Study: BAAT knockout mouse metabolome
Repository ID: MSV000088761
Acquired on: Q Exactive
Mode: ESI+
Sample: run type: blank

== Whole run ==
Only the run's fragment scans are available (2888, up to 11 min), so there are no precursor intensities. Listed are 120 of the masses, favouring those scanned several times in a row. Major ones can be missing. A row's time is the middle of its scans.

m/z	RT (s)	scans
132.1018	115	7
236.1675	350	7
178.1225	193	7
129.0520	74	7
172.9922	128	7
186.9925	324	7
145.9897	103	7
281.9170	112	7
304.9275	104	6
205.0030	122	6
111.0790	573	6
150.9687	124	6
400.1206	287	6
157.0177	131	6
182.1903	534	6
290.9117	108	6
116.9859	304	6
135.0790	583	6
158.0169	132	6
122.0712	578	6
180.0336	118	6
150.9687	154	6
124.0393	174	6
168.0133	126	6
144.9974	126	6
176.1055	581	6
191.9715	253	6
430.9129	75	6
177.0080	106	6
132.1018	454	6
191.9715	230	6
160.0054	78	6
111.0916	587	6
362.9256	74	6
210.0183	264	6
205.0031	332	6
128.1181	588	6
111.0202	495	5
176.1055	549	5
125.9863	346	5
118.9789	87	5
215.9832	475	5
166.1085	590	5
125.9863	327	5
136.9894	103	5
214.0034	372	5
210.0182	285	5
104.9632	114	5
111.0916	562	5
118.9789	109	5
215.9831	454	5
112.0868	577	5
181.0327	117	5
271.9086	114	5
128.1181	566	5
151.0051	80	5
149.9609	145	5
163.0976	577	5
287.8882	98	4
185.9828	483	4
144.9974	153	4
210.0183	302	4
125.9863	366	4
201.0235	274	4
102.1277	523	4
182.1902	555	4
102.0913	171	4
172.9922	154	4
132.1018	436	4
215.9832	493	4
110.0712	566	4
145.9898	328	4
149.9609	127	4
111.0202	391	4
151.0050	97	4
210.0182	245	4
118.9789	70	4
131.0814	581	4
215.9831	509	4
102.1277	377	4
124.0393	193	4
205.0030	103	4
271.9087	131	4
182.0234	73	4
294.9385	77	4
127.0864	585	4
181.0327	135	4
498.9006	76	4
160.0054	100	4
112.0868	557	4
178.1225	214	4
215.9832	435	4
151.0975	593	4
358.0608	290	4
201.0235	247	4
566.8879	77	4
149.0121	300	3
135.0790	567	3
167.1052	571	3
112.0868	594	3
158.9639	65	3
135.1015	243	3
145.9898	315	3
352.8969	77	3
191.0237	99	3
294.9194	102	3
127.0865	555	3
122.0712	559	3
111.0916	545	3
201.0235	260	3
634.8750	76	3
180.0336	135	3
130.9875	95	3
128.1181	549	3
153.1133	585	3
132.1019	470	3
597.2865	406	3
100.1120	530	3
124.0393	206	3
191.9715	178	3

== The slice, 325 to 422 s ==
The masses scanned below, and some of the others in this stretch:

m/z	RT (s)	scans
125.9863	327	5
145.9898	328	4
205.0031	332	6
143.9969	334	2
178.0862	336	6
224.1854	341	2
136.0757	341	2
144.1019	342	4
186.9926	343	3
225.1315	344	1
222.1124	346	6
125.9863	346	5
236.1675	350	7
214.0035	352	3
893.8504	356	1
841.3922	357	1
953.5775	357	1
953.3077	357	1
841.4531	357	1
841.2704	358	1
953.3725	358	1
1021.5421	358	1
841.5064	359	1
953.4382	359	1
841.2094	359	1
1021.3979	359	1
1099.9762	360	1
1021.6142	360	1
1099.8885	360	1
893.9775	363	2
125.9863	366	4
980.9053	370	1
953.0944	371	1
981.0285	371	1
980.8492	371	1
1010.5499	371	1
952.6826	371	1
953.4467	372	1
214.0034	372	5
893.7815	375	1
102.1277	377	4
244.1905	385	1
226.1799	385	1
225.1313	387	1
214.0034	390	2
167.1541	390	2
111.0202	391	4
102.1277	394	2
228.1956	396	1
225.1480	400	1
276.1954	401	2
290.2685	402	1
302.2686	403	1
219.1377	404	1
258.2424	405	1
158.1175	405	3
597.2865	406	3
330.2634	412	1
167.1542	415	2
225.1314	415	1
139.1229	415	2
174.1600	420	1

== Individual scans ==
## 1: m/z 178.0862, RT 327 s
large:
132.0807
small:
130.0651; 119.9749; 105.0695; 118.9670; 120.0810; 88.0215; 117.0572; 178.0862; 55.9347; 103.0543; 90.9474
C10H12NO2+; most likely C10H11NO2 as [M+H]+. No structure assigned.
Annotated peaks: 103.0543 C8H7+ loss of C2H5NO2; 105.0695 C8H9+ loss of C2H3NO2; 120.0810 C8H10N+ loss of C2H2O2; 130.0651 C9H8N+ loss of CH4O2; 132.0807 C9H10N+ loss of CH2O2; 178.0862 C10H12NO2+ (precursor)
Chance of each structure for C10H11NO2 [M+H]+: 1,2,3,4-Tetrahydroisoquinoline-3-carboxylic acid, O=C(O)C1Cc2ccccc2CN1: 36%; [(3S)-1,2,3,4-tetrahydroisoquinolin-3-yl] formate, O=COC1Cc2ccccc2CN1: 3%; not listed: 61%

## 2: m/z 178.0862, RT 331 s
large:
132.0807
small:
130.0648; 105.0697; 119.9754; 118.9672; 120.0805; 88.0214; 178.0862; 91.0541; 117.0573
C10H12NO2+; most likely C10H11NO2 as [M+H]+. No structure assigned.
Annotated peaks: 91.0541 C7H7+ loss of C3H5NO2; 105.0697 C8H9+ loss of C2H3NO2; 120.0805 C8H10N+ loss of C2H2O2; 130.0648 C9H8N+ loss of CH4O2; 132.0807 C9H10N+ loss of CH2O2; 178.0862 C10H12NO2+ (precursor)
Chance of each structure for C10H11NO2 [M+H]+: 1,2,3,4-Tetrahydroisoquinoline-3-carboxylic acid, O=C(O)C1Cc2ccccc2CN1: 36%; [(3S)-1,2,3,4-tetrahydroisoquinolin-3-yl] formate, O=COC1Cc2ccccc2CN1: 3%; not listed: 61%

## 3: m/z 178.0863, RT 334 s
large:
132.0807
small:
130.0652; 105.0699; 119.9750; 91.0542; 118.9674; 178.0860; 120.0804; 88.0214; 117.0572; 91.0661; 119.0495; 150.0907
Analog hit: Threo-3-Phenylserine | NC(C(=O)O)C(O)c1ccccc1 | [M+H-H2O]+ | delta +14.0157 | +CH2. Ion formula C10H12NO2+. The formula is firmer than the structure.
Annotated peaks: 91.0542 C7H7+ loss of C3H5NO2; 105.0699 C8H9+ loss of C2H3NO2; 120.0804 C8H10N+ loss of C2H2O2; 132.0807 C9H10N+ loss of CH2O2; 178.0860 C10H12NO2+ (precursor)

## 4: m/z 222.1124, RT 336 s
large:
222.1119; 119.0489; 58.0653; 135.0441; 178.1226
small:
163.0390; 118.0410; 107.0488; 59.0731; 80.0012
The ion is C12H16NO3+.
Annotated peaks: 58.0653 C3H8N+ loss of C9H8O3; 107.0488 C7H7O+ loss of C5H9NO2; 118.0410 C8H6O+•; 119.0489 C8H7O+ loss of C4H9NO2; 135.0441 C8H7O2+ loss of C4H9NO; 163.0390 C9H7O3+ loss of C3H9N; 178.1226 C11H16NO+ loss of CO2; 222.1119 C12H16NO3+ (precursor)

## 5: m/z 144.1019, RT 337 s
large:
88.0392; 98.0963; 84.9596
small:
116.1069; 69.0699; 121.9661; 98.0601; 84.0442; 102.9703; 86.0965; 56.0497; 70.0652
The ion is C7H14NO2+.
Annotated peaks: 56.0497 C3H6N+ loss of C4H8O2; 69.0699 C5H9+ loss of C2H5NO2; 70.0652 C4H8N+ loss of C3H6O2; 84.0442 C4H6NO+ loss of C3H8O; 86.0965 C5H12N+ loss of C2H2O2; 88.0392 C3H6NO2+ loss of C4H8; 98.0601 C5H8NO+ loss of C2H6O; 98.0963 C6H12N+ loss of CH2O2; 116.1069 C6H14NO+ loss of CO

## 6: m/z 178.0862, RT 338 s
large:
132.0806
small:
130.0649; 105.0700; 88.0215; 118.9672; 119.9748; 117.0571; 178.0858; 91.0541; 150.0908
C10H12NO2+; most likely C10H11NO2 as [M+H]+. No structure assigned.
Annotated peaks: 91.0541 C7H7+ loss of C3H5NO2; 105.0700 C8H9+ loss of C2H3NO2; 130.0649 C9H8N+ loss of CH4O2; 132.0806 C9H10N+ loss of CH2O2; 150.0908 C9H12NO+ loss of CO; 178.0858 C10H12NO2+ (precursor)
Chance of each structure for C10H11NO2 [M+H]+: 1,2,3,4-Tetrahydroisoquinoline-3-carboxylic acid, O=C(O)C1Cc2ccccc2CN1: 37%; [(3S)-1,2,3,4-tetrahydroisoquinolin-3-yl] formate, O=COC1Cc2ccccc2CN1: 3%; not listed: 60%

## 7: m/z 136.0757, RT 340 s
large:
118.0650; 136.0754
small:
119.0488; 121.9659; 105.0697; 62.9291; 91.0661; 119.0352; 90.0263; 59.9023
The ion is C8H10NO+.
Annotated peaks: 118.0650 C8H8N+ loss of H2O; 119.0488 C8H7O+ loss of NH3; 136.0754 C8H10NO+ (precursor)

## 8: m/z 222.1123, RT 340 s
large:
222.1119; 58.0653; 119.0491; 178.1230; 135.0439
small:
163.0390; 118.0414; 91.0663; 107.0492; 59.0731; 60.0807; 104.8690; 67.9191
The ion is C12H16NO3+.
Annotated peaks: 58.0653 C3H8N+ loss of C9H8O3; 60.0807 C3H10N+ loss of C9H6O3; 107.0492 C7H7O+ loss of C5H9NO2; 118.0414 C8H6O+•; 119.0491 C8H7O+ loss of C4H9NO2; 135.0439 C8H7O2+ loss of C4H9NO; 163.0390 C9H7O3+ loss of C3H9N; 178.1230 C11H16NO+ loss of CO2; 222.1119 C12H16NO3+ (precursor)

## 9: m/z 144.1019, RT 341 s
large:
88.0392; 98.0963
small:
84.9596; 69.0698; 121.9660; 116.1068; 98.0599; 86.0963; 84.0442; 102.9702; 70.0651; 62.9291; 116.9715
The ion is C7H14NO2+.
Annotated peaks: 69.0698 C5H9+ loss of C2H5NO2; 70.0651 C4H8N+ loss of C3H6O2; 84.0442 C4H6NO+ loss of C3H8O; 86.0963 C5H12N+ loss of C2H2O2; 88.0392 C3H6NO2+ loss of C4H8; 98.0599 C5H8NO+ loss of C2H6O; 98.0963 C6H12N+ loss of CH2O2; 116.1068 C6H14NO+ loss of CO

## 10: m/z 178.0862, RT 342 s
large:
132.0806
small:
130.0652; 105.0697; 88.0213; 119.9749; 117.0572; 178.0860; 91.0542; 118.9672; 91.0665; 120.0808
C10H12NO2+; most likely C10H11NO2 as [M+H]+. No structure assigned.
Annotated peaks: 91.0542 C7H7+ loss of C3H5NO2; 105.0697 C8H9+ loss of C2H3NO2; 120.0808 C8H10N+ loss of C2H2O2; 130.0652 C9H8N+ loss of CH4O2; 132.0806 C9H10N+ loss of CH2O2; 178.0860 C10H12NO2+ (precursor)
Chance of each structure for C10H11NO2 [M+H]+: 1,2,3,4-Tetrahydroisoquinoline-3-carboxylic acid, O=C(O)C1Cc2ccccc2CN1: 37%; [(3S)-1,2,3,4-tetrahydroisoquinolin-3-yl] formate, O=COC1Cc2ccccc2CN1: 3%; not listed: 60%

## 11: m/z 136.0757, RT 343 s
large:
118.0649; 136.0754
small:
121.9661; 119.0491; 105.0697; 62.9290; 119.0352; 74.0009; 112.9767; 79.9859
The ion is C8H10NO+.
Annotated peaks: 118.0649 C8H8N+ loss of H2O; 119.0491 C8H7O+ loss of NH3; 136.0754 C8H10NO+ (precursor)

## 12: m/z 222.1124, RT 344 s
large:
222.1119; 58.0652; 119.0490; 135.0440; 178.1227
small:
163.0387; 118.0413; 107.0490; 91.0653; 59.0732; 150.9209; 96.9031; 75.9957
The ion is C12H16NO3+.
Annotated peaks: 58.0652 C3H8N+ loss of C9H8O3; 107.0490 C7H7O+ loss of C5H9NO2; 118.0413 C8H6O+•; 119.0490 C8H7O+ loss of C4H9NO2; 135.0440 C8H7O2+ loss of C4H9NO; 163.0387 C9H7O3+ loss of C3H9N; 178.1227 C11H16NO+ loss of CO2; 222.1119 C12H16NO3+ (precursor)

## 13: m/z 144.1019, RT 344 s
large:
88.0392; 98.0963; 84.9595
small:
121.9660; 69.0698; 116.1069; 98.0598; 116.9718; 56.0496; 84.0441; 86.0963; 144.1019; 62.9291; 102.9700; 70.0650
The ion is C7H14NO2+.
Annotated peaks: 56.0496 C3H6N+ loss of C4H8O2; 69.0698 C5H9+ loss of C2H5NO2; 70.0650 C4H8N+ loss of C3H6O2; 84.0441 C4H6NO+ loss of C3H8O; 86.0963 C5H12N+ loss of C2H2O2; 88.0392 C3H6NO2+ loss of C4H8; 98.0598 C5H8NO+ loss of C2H6O; 98.0963 C6H12N+ loss of CH2O2; 116.1069 C6H14NO+ loss of CO; 144.1019 C7H14NO2+ (precursor)

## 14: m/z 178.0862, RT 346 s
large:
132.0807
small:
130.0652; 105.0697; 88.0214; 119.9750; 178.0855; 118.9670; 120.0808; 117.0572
C10H12NO2+; most likely C10H11NO2 as [M+H]+. No structure assigned.
Annotated peaks: 105.0697 C8H9+ loss of C2H3NO2; 120.0808 C8H10N+ loss of C2H2O2; 130.0652 C9H8N+ loss of CH4O2; 132.0807 C9H10N+ loss of CH2O2; 178.0855 C10H12NO2+ (precursor)
Chance of each structure for C10H11NO2 [M+H]+: 1,2,3,4-Tetrahydroisoquinoline-3-carboxylic acid, O=C(O)C1Cc2ccccc2CN1: 37%; [(3S)-1,2,3,4-tetrahydroisoquinolin-3-yl] formate, O=COC1Cc2ccccc2CN1: 3%; not listed: 60%

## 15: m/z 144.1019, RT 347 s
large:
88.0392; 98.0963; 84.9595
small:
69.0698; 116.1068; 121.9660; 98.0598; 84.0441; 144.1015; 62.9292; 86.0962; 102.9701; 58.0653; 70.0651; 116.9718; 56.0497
The ion is C7H14NO2+.
Annotated peaks: 56.0497 C3H6N+ loss of C4H8O2; 58.0653 C3H8N+ loss of C4H6O2; 69.0698 C5H9+ loss of C2H5NO2; 70.0651 C4H8N+ loss of C3H6O2; 84.0441 C4H6NO+ loss of C3H8O; 86.0962 C5H12N+ loss of C2H2O2; 88.0392 C3H6NO2+ loss of C4H8; 98.0598 C5H8NO+ loss of C2H6O; 98.0963 C6H12N+ loss of CH2O2; 116.1068 C6H14NO+ loss of CO; 144.1015 C7H14NO2+ (precursor)

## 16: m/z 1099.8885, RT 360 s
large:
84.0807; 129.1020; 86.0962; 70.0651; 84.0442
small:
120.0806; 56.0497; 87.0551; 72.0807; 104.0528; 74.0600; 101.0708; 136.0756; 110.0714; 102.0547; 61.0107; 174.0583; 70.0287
By mass alone: 136.0756 C8H10NO+, 129.1020 C6H13N2O+, 120.0806 C8H10N+, 110.0714 C5H8N3+, 102.0547 C4H8NO2+, 101.0708 C4H9N2O+, 87.0551 C3H7N2O+, 86.0962 C5H12N+, 84.0807 C5H10N+, 84.0442 C4H6NO+, 74.0600 C3H8NO+, 72.0807 C4H10N+, 70.0651 C4H8N+, 70.0287 C3H4NO+, 56.0497 C3H6N+. Often a marker: 120.0806 (phenylalanine immonium), 86.0962 (leucine or isoleucine immonium), 84.0807 (lysine or pipecolate immonium); isomers are possible.

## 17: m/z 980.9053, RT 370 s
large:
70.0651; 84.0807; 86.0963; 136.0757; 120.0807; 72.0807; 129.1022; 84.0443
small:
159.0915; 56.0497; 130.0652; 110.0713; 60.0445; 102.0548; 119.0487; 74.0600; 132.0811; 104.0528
By mass alone: 159.0915 C10H11N2+, 136.0757 C8H10NO+, 132.0811 C9H10N+, 130.0652 C9H8N+, 129.1022 C6H13N2O+, 120.0807 C8H10N+, 110.0713 C5H8N3+, 102.0548 C4H8NO2+, 86.0963 C5H12N+, 84.0807 C5H10N+, 84.0443 C4H6NO+, 74.0600 C3H8NO+, 72.0807 C4H10N+, 70.0651 C4H8N+, 60.0445 C2H6NO+, 56.0497 C3H6N+. Often a marker: 159.0915 (tryptophan immonium), 136.0757 (tyrosine immonium), 130.0652 (indole methylene); isomers are possible.

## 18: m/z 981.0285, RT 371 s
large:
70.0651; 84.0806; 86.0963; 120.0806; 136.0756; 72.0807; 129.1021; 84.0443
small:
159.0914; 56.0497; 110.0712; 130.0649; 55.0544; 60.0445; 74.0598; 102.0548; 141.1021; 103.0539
By mass alone: 159.0914 C10H11N2+, 141.1021 C7H13N2O+, 136.0756 C8H10NO+, 130.0649 C9H8N+, 129.1021 C6H13N2O+, 120.0806 C8H10N+, 110.0712 C5H8N3+, 103.0539 C8H7+, 102.0548 C4H8NO2+, 86.0963 C5H12N+, 84.0806 C5H10N+, 84.0443 C4H6NO+, 74.0598 C3H8NO+, 72.0807 C4H10N+, 70.0651 C4H8N+, 60.0445 C2H6NO+, 56.0497 C3H6N+, 55.0544 C4H7+. Often a marker: 159.0914 (tryptophan immonium), 136.0756 (tyrosine immonium), 130.0649 (indole methylene); isomers are possible.

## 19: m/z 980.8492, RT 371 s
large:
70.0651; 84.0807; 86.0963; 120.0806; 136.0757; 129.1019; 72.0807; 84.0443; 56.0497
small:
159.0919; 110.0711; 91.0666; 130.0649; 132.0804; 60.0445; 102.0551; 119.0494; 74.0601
By mass alone: 159.0919 C10H11N2+, 136.0757 C8H10NO+, 132.0804 C9H10N+, 130.0649 C9H8N+, 129.1019 C6H13N2O+, 120.0806 C8H10N+, 110.0711 C5H8N3+, 102.0551 C4H8NO2+, 86.0963 C5H12N+, 84.0807 C5H10N+, 84.0443 C4H6NO+, 74.0601 C3H8NO+, 72.0807 C4H10N+, 70.0651 C4H8N+, 60.0445 C2H6NO+, 56.0497 C3H6N+. Often a marker: 159.0919 (tryptophan immonium), 136.0757 (tyrosine immonium), 130.0649 (indole methylene); isomers are possible.

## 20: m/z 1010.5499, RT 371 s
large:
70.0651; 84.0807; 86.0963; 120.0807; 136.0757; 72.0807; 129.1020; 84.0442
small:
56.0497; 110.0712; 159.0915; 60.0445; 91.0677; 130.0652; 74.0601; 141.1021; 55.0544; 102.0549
By mass alone: 159.0915 C10H11N2+, 141.1021 C7H13N2O+, 136.0757 C8H10NO+, 130.0652 C9H8N+, 129.1020 C6H13N2O+, 120.0807 C8H10N+, 110.0712 C5H8N3+, 102.0549 C4H8NO2+, 86.0963 C5H12N+, 84.0807 C5H10N+, 84.0442 C4H6NO+, 74.0601 C3H8NO+, 72.0807 C4H10N+, 70.0651 C4H8N+, 60.0445 C2H6NO+, 56.0497 C3H6N+, 55.0544 C4H7+. Often a marker: 159.0915 (tryptophan immonium), 136.0757 (tyrosine immonium), 120.0807 (phenylalanine immonium); isomers are possible.

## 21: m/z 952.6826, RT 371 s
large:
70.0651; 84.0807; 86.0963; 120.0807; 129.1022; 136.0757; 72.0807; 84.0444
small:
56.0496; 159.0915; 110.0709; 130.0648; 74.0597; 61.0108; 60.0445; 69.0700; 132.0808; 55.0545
By mass alone: 159.0915 C10H11N2+, 136.0757 C8H10NO+, 132.0808 C9H10N+, 130.0648 C9H8N+, 129.1022 C6H13N2O+, 120.0807 C8H10N+, 110.0709 C5H8N3+, 86.0963 C5H12N+, 84.0807 C5H10N+, 84.0444 C4H6NO+, 74.0597 C3H8NO+, 72.0807 C4H10N+, 70.0651 C4H8N+, 69.0700 C5H9+, 60.0445 C2H6NO+, 56.0496 C3H6N+, 55.0545 C4H7+. Often a marker: 159.0915 (tryptophan immonium), 136.0757 (tyrosine immonium), 130.0648 (indole methylene); isomers are possible.

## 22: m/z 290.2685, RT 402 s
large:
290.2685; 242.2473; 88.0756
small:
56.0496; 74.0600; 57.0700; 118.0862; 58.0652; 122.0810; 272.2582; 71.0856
The ion is C16H36NO3+. Likely class: Organonitrogen compounds.
Annotated peaks: 56.0496 C3H6N+; 57.0700 C4H9+; 58.0652 C3H8N+; 71.0856 C5H11+; 74.0600 C3H8NO+; 88.0756 C4H10NO+; 118.0862 C5H12NO2+ loss of C11H24O; 122.0810 C4H12NO3+ loss of C12H24; 242.2473 C15H32NO+ loss of CH4O2; 272.2582 C16H34NO2+ loss of H2O; 290.2685 C16H36NO3+ (precursor)

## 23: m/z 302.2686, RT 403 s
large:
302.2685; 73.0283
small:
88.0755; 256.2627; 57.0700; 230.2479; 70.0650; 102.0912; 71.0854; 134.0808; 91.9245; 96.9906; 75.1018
C17H36NO3+; most likely C17H35NO3 as [M+H]+. No structure assigned.
Annotated peaks: 57.0700 C4H9+; 70.0650 C4H8N+; 71.0854 C5H11+; 73.0283 C3H5O2+; 88.0755 C4H10NO+; 102.0912 C5H12NO+; 134.0808 C5H12NO3+ loss of C12H24; 230.2479 C14H32NO+ loss of C3H4O2; 256.2627 C16H34NO+ loss of CH2O2; 302.2685 C17H36NO3+ (precursor)

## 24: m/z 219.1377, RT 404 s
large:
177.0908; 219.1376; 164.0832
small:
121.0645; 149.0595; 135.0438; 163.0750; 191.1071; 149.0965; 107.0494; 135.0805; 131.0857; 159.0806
The ion is C14H19O2+.
Annotated peaks: 107.0494 C7H7O+ loss of C7H12O; 121.0645 C8H9O+ loss of C6H10O; 131.0857 C10H11+ loss of C4H8O2; 135.0438 C8H7O2+ loss of C6H12; 135.0805 C9H11O+ loss of C5H8O; 149.0595 C9H9O2+ loss of C5H10; 149.0965 C10H13O+ loss of C4H6O; 159.0806 C11H11O+ loss of C3H8O; 163.0750 C10H11O2+ loss of C4H8; 164.0832 C10H12O2+•; 177.0908 C11H13O2+ loss of C3H6; 191.1071 C12H15O2+ loss of C2H4; 219.1376 C14H19O2+ (precursor)
Chance of each structure for C14H18O2 [M+H]+: 2,2,7,7-tetramethyl-3,6-dihydrofuro[3,2-g][1]benzofuran, CC1(C)Cc2ccc3c(c2O1)OC(C)(C)C3: 12%; 3,8-dimethyl-2,3,4,7,8,9-hexahydropyrano[2,3-g]chromene, CC1COc2cc3c(cc2C1)OCC(C)C3: 5%; 2,2-dimethyl-7-(2-methylprop-2-enoxy)-3H-1-benzofuran, C=C(C)COc1cccc2c1OC(C)(C)C2: 4%; not listed: 79%

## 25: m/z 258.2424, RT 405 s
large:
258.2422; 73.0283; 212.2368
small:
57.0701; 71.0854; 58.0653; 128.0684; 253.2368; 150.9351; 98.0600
C15H32NO2+; most likely C15H31NO2 as [M+H]+. No structure assigned. Likely class: Carboxylic acids and derivatives.
Annotated peaks: 57.0701 C4H9+; 58.0653 C3H8N+; 71.0854 C5H11+ loss of C10H21NO2; 73.0283 C3H5O2+ loss of C12H27N; 98.0600 C5H8NO+; 212.2368 C14H30N+ loss of CH2O2; 258.2422 C15H32NO2+ (precursor)

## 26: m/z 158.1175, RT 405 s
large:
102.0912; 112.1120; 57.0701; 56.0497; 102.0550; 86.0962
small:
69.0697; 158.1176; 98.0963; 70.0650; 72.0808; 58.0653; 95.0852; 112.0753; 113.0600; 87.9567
C8H16NO2+; most likely C8H15NO2 as [M+H]+. No structure assigned.
Annotated peaks: 56.0497 C3H6N+ loss of C5H10O2; 57.0701 C4H9+ loss of C4H7NO2; 58.0653 C3H8N+ loss of C5H8O2; 69.0697 C5H9+ loss of C3H7NO2; 70.0650 C4H8N+ loss of C4H8O2; 72.0808 C4H10N+ loss of C4H6O2; 86.0962 C5H12N+ loss of C3H4O2; 95.0852 C7H11+ loss of CH5NO2; 98.0963 C6H12N+ loss of C2H4O2; 102.0550 C4H8NO2+ loss of C4H8; 102.0912 C5H12NO+ loss of C3H4O; 112.0753 C6H10NO+ loss of C2H6O; 112.1120 C7H14N+ loss of CH2O2; 113.0600 C6H9O2+ loss of C2H7N; 158.1176 C8H16NO2+ (precursor)

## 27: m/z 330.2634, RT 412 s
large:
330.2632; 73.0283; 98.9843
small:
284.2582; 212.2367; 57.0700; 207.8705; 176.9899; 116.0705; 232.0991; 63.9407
The ion is C18H36NO4+.
Annotated peaks: 57.0700 C4H9+; 73.0283 C3H5O2+; 116.0705 C5H10NO2+; 212.2367 C14H30N+ loss of C4H6O4; 284.2582 C17H34NO2+ loss of CH2O2; 330.2632 C18H36NO4+ (precursor)

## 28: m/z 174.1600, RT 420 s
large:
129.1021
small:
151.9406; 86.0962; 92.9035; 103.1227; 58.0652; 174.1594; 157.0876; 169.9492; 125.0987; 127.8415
The ion is C8H20N3O+.
Annotated peaks: 58.0652 C3H8N+ loss of C5H12N2O; 86.0962 C5H12N+ loss of C3H8N2O; 103.1227 C5H15N2+ loss of C3H5NO; 129.1021 C6H13N2O+ loss of C2H7N; 174.1594 C8H20N3O+ (precursor)
Chance of each structure for C8H19N3O [M+H]+: 1-[3-(dimethylamino)propyl]-3-ethylurea, CCNC(=O)NCCCN(C)C: 20%; not listed: 80%

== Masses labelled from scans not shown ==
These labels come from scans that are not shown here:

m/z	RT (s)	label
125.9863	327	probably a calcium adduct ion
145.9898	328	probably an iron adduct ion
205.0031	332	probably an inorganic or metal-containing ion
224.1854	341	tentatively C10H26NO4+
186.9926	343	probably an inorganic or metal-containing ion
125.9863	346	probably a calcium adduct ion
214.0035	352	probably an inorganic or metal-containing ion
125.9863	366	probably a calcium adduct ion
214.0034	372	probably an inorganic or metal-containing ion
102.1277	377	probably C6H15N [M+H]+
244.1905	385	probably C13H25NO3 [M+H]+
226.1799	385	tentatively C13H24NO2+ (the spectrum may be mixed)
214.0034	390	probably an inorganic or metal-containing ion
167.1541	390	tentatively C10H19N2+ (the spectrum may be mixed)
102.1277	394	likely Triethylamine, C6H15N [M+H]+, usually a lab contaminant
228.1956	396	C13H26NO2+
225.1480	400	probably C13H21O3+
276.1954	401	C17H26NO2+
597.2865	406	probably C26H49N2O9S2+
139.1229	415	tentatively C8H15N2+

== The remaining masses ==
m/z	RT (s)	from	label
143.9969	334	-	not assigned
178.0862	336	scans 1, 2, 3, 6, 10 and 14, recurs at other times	probably C10H11NO2 [M+H]+ (perhaps background, or a peak's tail)
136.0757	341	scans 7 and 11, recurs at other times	C8H10NO+ (perhaps background, or a peak's tail)
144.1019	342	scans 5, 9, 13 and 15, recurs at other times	C7H14NO2+ (perhaps background, or a peak's tail)
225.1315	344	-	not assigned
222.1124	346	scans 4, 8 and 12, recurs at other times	C12H16NO3+ (perhaps background, or a peak's tail)
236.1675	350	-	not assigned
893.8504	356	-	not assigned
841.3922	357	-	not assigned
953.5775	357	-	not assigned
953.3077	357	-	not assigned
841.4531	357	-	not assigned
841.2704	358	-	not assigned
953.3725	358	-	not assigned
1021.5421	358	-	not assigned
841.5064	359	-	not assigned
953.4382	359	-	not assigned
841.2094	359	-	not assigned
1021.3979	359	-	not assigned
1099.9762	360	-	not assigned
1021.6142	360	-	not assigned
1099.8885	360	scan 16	not assigned
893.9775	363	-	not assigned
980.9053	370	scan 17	not assigned
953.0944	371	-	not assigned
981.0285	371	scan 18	not assigned
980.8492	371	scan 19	not assigned
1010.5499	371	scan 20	not assigned
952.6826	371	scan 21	not assigned
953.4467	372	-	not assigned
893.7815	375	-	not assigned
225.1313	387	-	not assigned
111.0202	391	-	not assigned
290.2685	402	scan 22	C16H36NO3+
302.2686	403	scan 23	probably C17H35NO3 [M+H]+
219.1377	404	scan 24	C14H19O2+
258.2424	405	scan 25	probably C15H31NO2 [M+H]+
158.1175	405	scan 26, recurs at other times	probably C8H15NO2 [M+H]+ (perhaps background, or a peak's tail)
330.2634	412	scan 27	C18H36NO4+
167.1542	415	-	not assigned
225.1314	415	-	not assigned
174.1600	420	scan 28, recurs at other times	C8H20N3O+ (perhaps background, or a peak's tail)